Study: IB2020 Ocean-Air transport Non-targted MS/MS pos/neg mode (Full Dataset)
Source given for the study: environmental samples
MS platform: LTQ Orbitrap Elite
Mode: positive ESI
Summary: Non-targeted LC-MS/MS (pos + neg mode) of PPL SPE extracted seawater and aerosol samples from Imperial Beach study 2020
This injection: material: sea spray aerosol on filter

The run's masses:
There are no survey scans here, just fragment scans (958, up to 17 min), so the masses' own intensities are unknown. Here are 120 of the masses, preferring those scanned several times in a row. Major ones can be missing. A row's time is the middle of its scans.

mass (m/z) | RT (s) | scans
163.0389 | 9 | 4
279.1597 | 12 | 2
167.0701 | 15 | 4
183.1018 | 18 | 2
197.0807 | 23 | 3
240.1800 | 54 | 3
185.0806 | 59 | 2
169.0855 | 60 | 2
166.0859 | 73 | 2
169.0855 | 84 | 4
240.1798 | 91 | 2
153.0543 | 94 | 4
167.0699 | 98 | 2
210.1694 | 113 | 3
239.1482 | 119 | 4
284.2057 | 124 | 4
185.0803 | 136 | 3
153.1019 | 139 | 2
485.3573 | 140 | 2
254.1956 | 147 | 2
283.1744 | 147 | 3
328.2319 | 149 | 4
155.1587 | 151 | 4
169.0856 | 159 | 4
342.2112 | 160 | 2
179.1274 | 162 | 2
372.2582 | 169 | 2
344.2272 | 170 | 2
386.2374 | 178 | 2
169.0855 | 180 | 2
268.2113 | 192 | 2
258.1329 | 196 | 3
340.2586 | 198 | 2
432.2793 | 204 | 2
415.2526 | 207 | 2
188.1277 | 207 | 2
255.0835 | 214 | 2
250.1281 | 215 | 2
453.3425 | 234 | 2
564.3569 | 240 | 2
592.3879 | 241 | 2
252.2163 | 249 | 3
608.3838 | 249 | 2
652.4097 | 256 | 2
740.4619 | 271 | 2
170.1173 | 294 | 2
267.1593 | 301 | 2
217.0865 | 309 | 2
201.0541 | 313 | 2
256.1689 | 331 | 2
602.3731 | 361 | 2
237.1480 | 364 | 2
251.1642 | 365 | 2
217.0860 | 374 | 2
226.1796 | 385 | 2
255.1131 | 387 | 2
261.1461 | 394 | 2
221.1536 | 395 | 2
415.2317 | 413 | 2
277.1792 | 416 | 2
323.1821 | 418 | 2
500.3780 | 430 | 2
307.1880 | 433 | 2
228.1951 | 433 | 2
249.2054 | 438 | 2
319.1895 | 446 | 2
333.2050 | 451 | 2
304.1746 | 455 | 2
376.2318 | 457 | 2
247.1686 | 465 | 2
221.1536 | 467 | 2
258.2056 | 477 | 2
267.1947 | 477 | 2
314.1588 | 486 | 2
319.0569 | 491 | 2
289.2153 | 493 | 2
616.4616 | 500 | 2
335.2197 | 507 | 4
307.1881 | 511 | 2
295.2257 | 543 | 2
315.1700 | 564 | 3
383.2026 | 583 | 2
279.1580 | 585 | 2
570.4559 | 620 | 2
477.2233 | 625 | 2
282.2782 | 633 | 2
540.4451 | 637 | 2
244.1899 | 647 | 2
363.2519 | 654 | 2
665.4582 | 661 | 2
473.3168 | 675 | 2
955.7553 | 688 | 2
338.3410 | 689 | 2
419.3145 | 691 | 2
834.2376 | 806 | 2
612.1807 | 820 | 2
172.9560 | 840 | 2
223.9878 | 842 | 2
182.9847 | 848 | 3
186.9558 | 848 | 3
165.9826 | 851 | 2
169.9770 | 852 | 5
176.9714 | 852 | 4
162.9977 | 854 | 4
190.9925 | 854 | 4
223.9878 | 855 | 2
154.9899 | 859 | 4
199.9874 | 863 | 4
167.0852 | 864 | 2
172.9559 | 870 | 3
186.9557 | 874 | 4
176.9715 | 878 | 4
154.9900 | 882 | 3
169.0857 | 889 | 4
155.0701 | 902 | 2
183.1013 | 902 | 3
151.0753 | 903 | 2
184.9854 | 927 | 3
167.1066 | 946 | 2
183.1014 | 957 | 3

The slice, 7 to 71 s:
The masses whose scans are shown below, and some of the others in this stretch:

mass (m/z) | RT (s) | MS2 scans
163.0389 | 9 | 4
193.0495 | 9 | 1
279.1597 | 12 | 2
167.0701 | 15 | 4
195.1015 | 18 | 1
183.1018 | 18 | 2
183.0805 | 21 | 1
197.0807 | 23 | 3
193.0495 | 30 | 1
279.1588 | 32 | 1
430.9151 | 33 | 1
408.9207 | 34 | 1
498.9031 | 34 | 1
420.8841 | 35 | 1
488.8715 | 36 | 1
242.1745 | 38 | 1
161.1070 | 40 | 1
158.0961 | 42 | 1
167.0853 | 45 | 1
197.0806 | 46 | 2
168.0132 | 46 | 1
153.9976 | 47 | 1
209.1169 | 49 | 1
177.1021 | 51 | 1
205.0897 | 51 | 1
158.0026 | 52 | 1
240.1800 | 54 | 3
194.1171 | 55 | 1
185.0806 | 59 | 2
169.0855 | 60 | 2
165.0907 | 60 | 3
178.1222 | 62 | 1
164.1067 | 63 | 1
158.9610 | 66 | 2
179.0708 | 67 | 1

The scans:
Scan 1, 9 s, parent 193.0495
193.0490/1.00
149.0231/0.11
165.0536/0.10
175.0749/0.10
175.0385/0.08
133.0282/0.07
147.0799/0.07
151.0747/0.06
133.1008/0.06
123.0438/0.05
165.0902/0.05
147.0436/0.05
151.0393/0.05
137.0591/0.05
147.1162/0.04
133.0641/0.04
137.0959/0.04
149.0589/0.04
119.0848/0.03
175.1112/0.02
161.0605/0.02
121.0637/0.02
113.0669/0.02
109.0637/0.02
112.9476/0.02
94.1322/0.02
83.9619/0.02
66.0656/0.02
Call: Composition C10H9O4+; not identified further.
Peaks:
193.0490: C10H9O4+ precursor
175.0385: C10H7O3+ (loss of H2O)
165.0536: C9H9O3+ (loss of CO)
151.0393: C8H7O3+ (loss of C2H2O)
149.0589: C9H9O2+ (loss of CO2)
149.0231: C8H5O3+ (loss of C2H4O)
147.0436: C9H7O2+ (loss of CH2O2)
137.0591: C8H9O2+ (loss of C2O2)
133.0282: C8H5O2+ (loss of C2H4O2)
123.0438: C7H7O2+ (loss of C3H2O2)
121.0637: C8H9O+ (loss of C2O3)
109.0637: C7H9O+ (loss of C3O3)

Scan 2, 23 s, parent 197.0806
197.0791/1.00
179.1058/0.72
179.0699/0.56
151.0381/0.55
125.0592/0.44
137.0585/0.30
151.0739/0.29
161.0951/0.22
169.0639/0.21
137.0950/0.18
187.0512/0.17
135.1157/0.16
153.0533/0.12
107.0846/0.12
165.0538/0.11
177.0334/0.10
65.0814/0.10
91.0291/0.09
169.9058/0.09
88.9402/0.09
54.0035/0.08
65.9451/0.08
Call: Composition C10H13O4+; not identified further. A better scan would help confirm this.
Ranked candidates for C10H12O4 [M+H]+:
Cantharidin, CC12C(=O)OC(=O)C1(C)C1CCC2O1: 0.29
4Hydroxy3MEthoxyPhenylPropionic acid, COc1cc(CCC(=O)O)ccc1O: 0.05
CC1=C2C(O)OC(=O)C2(C)CCC1=O: 0.03
COc1ccc(CCC(=O)O)cc1O: 0.03
other: 0.60
Peaks:
197.0791: C10H13O4+ precursor
179.0699: C10H11O3+ (loss of H2O)
165.0538: C9H9O3+ (loss of CH4O)
153.0533: C8H9O3+ (loss of C2H4O)
151.0739: C9H11O2+ (loss of CH2O2)
151.0381: C8H7O3+ (loss of C2H6O)
137.0585: C8H9O2+ (loss of C2H4O2)
125.0592: C7H9O2+ (loss of C3H4O2)
107.0846: C8H11+ (loss of C2H2O4)

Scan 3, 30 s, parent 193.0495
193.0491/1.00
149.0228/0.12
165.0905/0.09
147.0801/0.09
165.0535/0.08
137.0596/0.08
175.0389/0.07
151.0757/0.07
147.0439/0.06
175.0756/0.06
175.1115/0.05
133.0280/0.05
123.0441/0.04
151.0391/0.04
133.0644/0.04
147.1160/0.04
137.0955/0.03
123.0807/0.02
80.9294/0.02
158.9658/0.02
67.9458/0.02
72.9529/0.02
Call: Composition C10H9O4+; not identified further.
Peaks:
193.0491: C10H9O4+ precursor
175.0389: C10H7O3+ (loss of H2O)
165.0535: C9H9O3+ (loss of CO)
151.0391: C8H7O3+ (loss of C2H2O)
149.0228: C8H5O3+ (loss of C2H4O)
147.0439: C9H7O2+ (loss of CH2O2)
137.0596: C8H9O2+ (loss of C2O2)
133.0280: C8H5O2+ (loss of C2H4O2)
123.0441: C7H7O2+ (loss of C3H2O2)

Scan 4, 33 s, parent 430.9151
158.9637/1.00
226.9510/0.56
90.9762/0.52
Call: Likely salt cluster ion.

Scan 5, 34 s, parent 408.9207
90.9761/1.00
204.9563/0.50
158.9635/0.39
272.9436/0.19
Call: Likely inorganic or metal-containing ion.

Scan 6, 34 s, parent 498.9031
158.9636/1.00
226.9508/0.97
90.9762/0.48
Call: Likely salt cluster ion.

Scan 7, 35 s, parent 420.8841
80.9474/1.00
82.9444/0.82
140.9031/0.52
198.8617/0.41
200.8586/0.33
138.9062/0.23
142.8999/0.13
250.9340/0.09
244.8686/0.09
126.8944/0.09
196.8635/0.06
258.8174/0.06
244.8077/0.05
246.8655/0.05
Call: Likely inorganic or metal-containing ion.

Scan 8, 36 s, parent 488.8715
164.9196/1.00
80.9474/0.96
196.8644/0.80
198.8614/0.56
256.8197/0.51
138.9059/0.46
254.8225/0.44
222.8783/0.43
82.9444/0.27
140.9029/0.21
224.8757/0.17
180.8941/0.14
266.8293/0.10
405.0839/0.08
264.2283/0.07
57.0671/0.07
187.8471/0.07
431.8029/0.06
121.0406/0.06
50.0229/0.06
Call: Likely inorganic or metal-containing ion.

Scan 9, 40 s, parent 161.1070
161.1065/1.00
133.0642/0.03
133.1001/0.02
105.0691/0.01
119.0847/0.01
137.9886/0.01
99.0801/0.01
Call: Ion formula probably C10H13N2+.

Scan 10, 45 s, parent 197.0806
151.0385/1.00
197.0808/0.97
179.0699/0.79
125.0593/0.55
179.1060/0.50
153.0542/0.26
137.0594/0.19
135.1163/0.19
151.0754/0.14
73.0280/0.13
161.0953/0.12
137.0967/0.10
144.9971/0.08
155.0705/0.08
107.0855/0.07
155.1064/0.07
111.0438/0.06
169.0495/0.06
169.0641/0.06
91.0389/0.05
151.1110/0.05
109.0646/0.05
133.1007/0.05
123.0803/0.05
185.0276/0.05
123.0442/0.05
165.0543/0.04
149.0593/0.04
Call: Ion C10H13O4+, likely [M+H]+ of C10H12O4; structure open.
Peaks:
197.0808: C10H13O4+ precursor
179.0699: C10H11O3+ (loss of H2O)
169.0495: C8H9O4+ (loss of C2H4)
165.0543: C9H9O3+ (loss of CH4O)
155.0705: C8H11O3+ (loss of C2H2O)
153.0542: C8H9O3+ (loss of C2H4O)
151.0754: C9H11O2+ (loss of CH2O2)
151.0385: C8H7O3+ (loss of C2H6O)
149.0593: C9H9O2+ (loss of CH4O2)
137.0594: C8H9O2+ (loss of C2H4O2)
125.0593: C7H9O2+ (loss of C3H4O2)
123.0803: C8H11O+ (loss of C2H2O3)
123.0442: C7H7O2+ (loss of C3H6O2)
111.0438: C6H7O2+ (loss of C4H6O2)
109.0646: C7H9O+ (loss of C3H4O3)
107.0855: C8H11+ (loss of C2H2O4)
91.0389: C3H7O3+
73.0280: C3H5O2+

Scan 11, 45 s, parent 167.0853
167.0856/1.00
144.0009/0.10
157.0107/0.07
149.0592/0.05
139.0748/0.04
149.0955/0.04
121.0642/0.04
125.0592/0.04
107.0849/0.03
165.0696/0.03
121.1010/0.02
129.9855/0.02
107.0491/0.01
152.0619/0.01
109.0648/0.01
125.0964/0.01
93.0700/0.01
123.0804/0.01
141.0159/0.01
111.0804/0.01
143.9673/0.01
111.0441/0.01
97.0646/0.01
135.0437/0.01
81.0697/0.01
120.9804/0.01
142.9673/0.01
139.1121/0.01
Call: Ion formula probably C13H11+. May be an in-source fragment.

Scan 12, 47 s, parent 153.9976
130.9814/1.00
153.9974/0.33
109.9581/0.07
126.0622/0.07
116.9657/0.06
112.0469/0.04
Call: Likely inorganic or metal-containing ion.

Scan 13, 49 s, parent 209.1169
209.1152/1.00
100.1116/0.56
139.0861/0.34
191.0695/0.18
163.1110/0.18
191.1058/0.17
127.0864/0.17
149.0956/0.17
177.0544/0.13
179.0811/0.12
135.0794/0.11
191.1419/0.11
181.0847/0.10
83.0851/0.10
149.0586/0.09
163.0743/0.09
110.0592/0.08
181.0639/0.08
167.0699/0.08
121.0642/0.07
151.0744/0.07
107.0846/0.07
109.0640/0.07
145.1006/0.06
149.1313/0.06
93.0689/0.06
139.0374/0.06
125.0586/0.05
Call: Ion formula probably C12H17O3+.

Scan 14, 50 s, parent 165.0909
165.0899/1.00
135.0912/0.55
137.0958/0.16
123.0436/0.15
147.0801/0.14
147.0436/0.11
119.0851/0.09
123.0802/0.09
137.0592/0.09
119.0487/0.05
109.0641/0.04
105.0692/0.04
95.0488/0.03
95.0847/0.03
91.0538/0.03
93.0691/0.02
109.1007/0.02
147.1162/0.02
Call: Composition C10H13O2+; not identified further.

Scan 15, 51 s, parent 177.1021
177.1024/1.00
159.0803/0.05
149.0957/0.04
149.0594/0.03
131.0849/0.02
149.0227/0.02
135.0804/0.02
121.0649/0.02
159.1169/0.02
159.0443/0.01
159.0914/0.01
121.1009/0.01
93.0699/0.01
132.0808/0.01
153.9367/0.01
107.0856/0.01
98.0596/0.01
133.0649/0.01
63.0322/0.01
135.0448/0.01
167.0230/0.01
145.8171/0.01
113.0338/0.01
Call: Ion formula probably C10H13N2O+.

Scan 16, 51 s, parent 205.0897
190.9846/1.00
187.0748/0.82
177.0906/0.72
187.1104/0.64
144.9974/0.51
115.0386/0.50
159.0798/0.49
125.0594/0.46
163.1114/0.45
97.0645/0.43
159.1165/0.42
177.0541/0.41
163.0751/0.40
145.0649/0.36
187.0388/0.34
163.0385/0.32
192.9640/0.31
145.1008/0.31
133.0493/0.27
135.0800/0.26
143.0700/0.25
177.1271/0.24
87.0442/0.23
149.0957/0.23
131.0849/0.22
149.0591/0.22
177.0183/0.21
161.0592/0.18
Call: Likely calcium adduct ion: CaC11H17O+.

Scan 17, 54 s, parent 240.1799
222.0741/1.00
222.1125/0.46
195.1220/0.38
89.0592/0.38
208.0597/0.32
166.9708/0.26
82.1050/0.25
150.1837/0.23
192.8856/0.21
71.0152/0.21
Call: Composition C10H26NO5+; not identified further. A better scan would help confirm this.

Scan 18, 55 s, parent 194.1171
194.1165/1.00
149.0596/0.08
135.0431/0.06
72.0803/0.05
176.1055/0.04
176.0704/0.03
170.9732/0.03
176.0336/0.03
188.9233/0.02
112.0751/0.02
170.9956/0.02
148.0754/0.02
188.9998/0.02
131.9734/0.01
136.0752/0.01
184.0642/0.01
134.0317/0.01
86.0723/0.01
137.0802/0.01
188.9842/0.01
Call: Ion C11H16NO2+, likely [M+H]+ of C11H15NO2; structure open.
Peaks:
194.1165: C11H16NO2+ precursor
176.1055: C11H14NO+ (loss of H2O)
149.0596: C9H9O2+ (loss of C2H7N)
148.0754: C9H10NO+ (loss of C2H6O)
136.0752: C8H10NO+ (loss of C3H6O)
135.0431: C8H7O2+ (loss of C3H9N)
112.0751: C6H10NO+ (loss of C5H6O)
72.0803: C4H10N+

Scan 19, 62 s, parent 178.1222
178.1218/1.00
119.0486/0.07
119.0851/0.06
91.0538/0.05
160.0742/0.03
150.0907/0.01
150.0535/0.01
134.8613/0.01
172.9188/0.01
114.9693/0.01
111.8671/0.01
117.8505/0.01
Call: Ion C11H16NO+, likely [M+H]+ of C11H15NO; structure open.
Ranked candidates for C11H15NO [M+H]+:
CC(=O)NC(C)Cc1ccccc1: 0.10
Mephedrone, CNC(C)C(=O)c1ccc(C)cc1: 0.04
other: 0.86
Peaks:
178.1218: C11H16NO+ precursor
150.0907: C9H12NO+ (loss of C2H4)
119.0851: C9H11+ (loss of C2H5NO)
119.0486: C8H7O+ (loss of C3H9N)
91.0538: C7H7+ (loss of C4H9NO)

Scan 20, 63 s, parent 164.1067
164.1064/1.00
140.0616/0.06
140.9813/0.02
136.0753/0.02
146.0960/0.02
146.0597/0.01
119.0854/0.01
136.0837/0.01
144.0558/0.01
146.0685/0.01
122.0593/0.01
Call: Ion C10H14NO+, likely [M+H]+ of C10H13NO; structure open.

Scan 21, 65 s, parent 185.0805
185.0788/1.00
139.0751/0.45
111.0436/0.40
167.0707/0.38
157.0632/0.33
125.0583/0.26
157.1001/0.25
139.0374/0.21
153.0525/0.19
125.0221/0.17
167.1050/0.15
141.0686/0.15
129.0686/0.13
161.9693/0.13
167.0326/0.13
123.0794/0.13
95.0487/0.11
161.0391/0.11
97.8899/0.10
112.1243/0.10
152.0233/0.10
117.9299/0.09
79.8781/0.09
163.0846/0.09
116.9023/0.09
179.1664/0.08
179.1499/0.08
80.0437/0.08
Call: Composition C9H13O4+; not identified further. A better scan would help confirm this.

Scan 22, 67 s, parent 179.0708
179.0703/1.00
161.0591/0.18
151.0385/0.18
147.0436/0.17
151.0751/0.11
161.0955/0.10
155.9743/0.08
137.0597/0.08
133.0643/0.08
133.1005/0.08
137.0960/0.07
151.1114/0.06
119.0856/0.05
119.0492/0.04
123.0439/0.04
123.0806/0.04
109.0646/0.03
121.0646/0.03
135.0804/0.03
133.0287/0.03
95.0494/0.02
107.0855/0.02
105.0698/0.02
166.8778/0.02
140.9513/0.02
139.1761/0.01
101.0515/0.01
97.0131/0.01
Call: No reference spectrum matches. No formula scored well. Losses from the precursor: H2O to 161.0591, CO to 151.0751, C2H4 to 151.0385, CH4O to 147.0436. By mass alone: 151.0751 C9H11O2+, 137.0597 C8H9O2+, 135.0804 C9H11O+, 123.0439 C7H7O2+, 121.0646 C8H9O+, 119.0856 C9H11+, 109.0646 C7H9O+, 107.0855 C8H11+, 105.0698 C8H9+.

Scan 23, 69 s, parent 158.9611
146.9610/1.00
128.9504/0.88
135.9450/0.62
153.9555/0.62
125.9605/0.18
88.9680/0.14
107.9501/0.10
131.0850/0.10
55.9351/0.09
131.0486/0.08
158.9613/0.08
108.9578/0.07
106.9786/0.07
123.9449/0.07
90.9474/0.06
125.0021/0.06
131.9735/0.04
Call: Likely inorganic or metal-containing ion.

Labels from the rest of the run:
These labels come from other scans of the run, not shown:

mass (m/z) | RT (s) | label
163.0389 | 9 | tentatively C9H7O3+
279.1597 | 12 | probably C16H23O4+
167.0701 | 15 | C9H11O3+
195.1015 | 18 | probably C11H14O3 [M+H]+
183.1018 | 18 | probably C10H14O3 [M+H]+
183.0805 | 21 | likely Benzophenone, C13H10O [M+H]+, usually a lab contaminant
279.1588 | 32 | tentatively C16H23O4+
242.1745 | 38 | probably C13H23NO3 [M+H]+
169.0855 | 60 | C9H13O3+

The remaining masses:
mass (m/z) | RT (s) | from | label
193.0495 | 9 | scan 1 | C10H9O4+
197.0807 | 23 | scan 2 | probably C10H13O4+
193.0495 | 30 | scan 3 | C10H9O4+
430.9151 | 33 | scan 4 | probably a salt cluster ion
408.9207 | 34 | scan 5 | probably an inorganic or metal-containing ion
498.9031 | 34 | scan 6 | probably a salt cluster ion
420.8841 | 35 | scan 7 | probably an inorganic or metal-containing ion
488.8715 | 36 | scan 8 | probably an inorganic or metal-containing ion
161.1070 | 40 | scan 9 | tentatively C10H13N2+
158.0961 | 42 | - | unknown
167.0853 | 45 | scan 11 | tentatively C13H11+
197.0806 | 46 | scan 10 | probably C10H12O4 [M+H]+
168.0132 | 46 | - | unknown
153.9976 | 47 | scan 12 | probably an inorganic or metal-containing ion
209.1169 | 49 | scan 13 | tentatively C12H17O3+
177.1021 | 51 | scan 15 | tentatively C10H13N2O+
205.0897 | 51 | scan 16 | probably a calcium adduct ion
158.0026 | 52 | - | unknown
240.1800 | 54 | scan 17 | probably C10H26NO5+
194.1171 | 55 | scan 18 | probably C11H15NO2 [M+H]+
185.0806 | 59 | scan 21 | probably C9H13O4+
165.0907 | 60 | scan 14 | probably C10H13O2+
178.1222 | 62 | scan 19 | probably C11H15NO [M+H]+
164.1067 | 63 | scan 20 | probably C10H13NO [M+H]+
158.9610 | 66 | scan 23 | probably an inorganic or metal-containing ion
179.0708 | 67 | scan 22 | unknown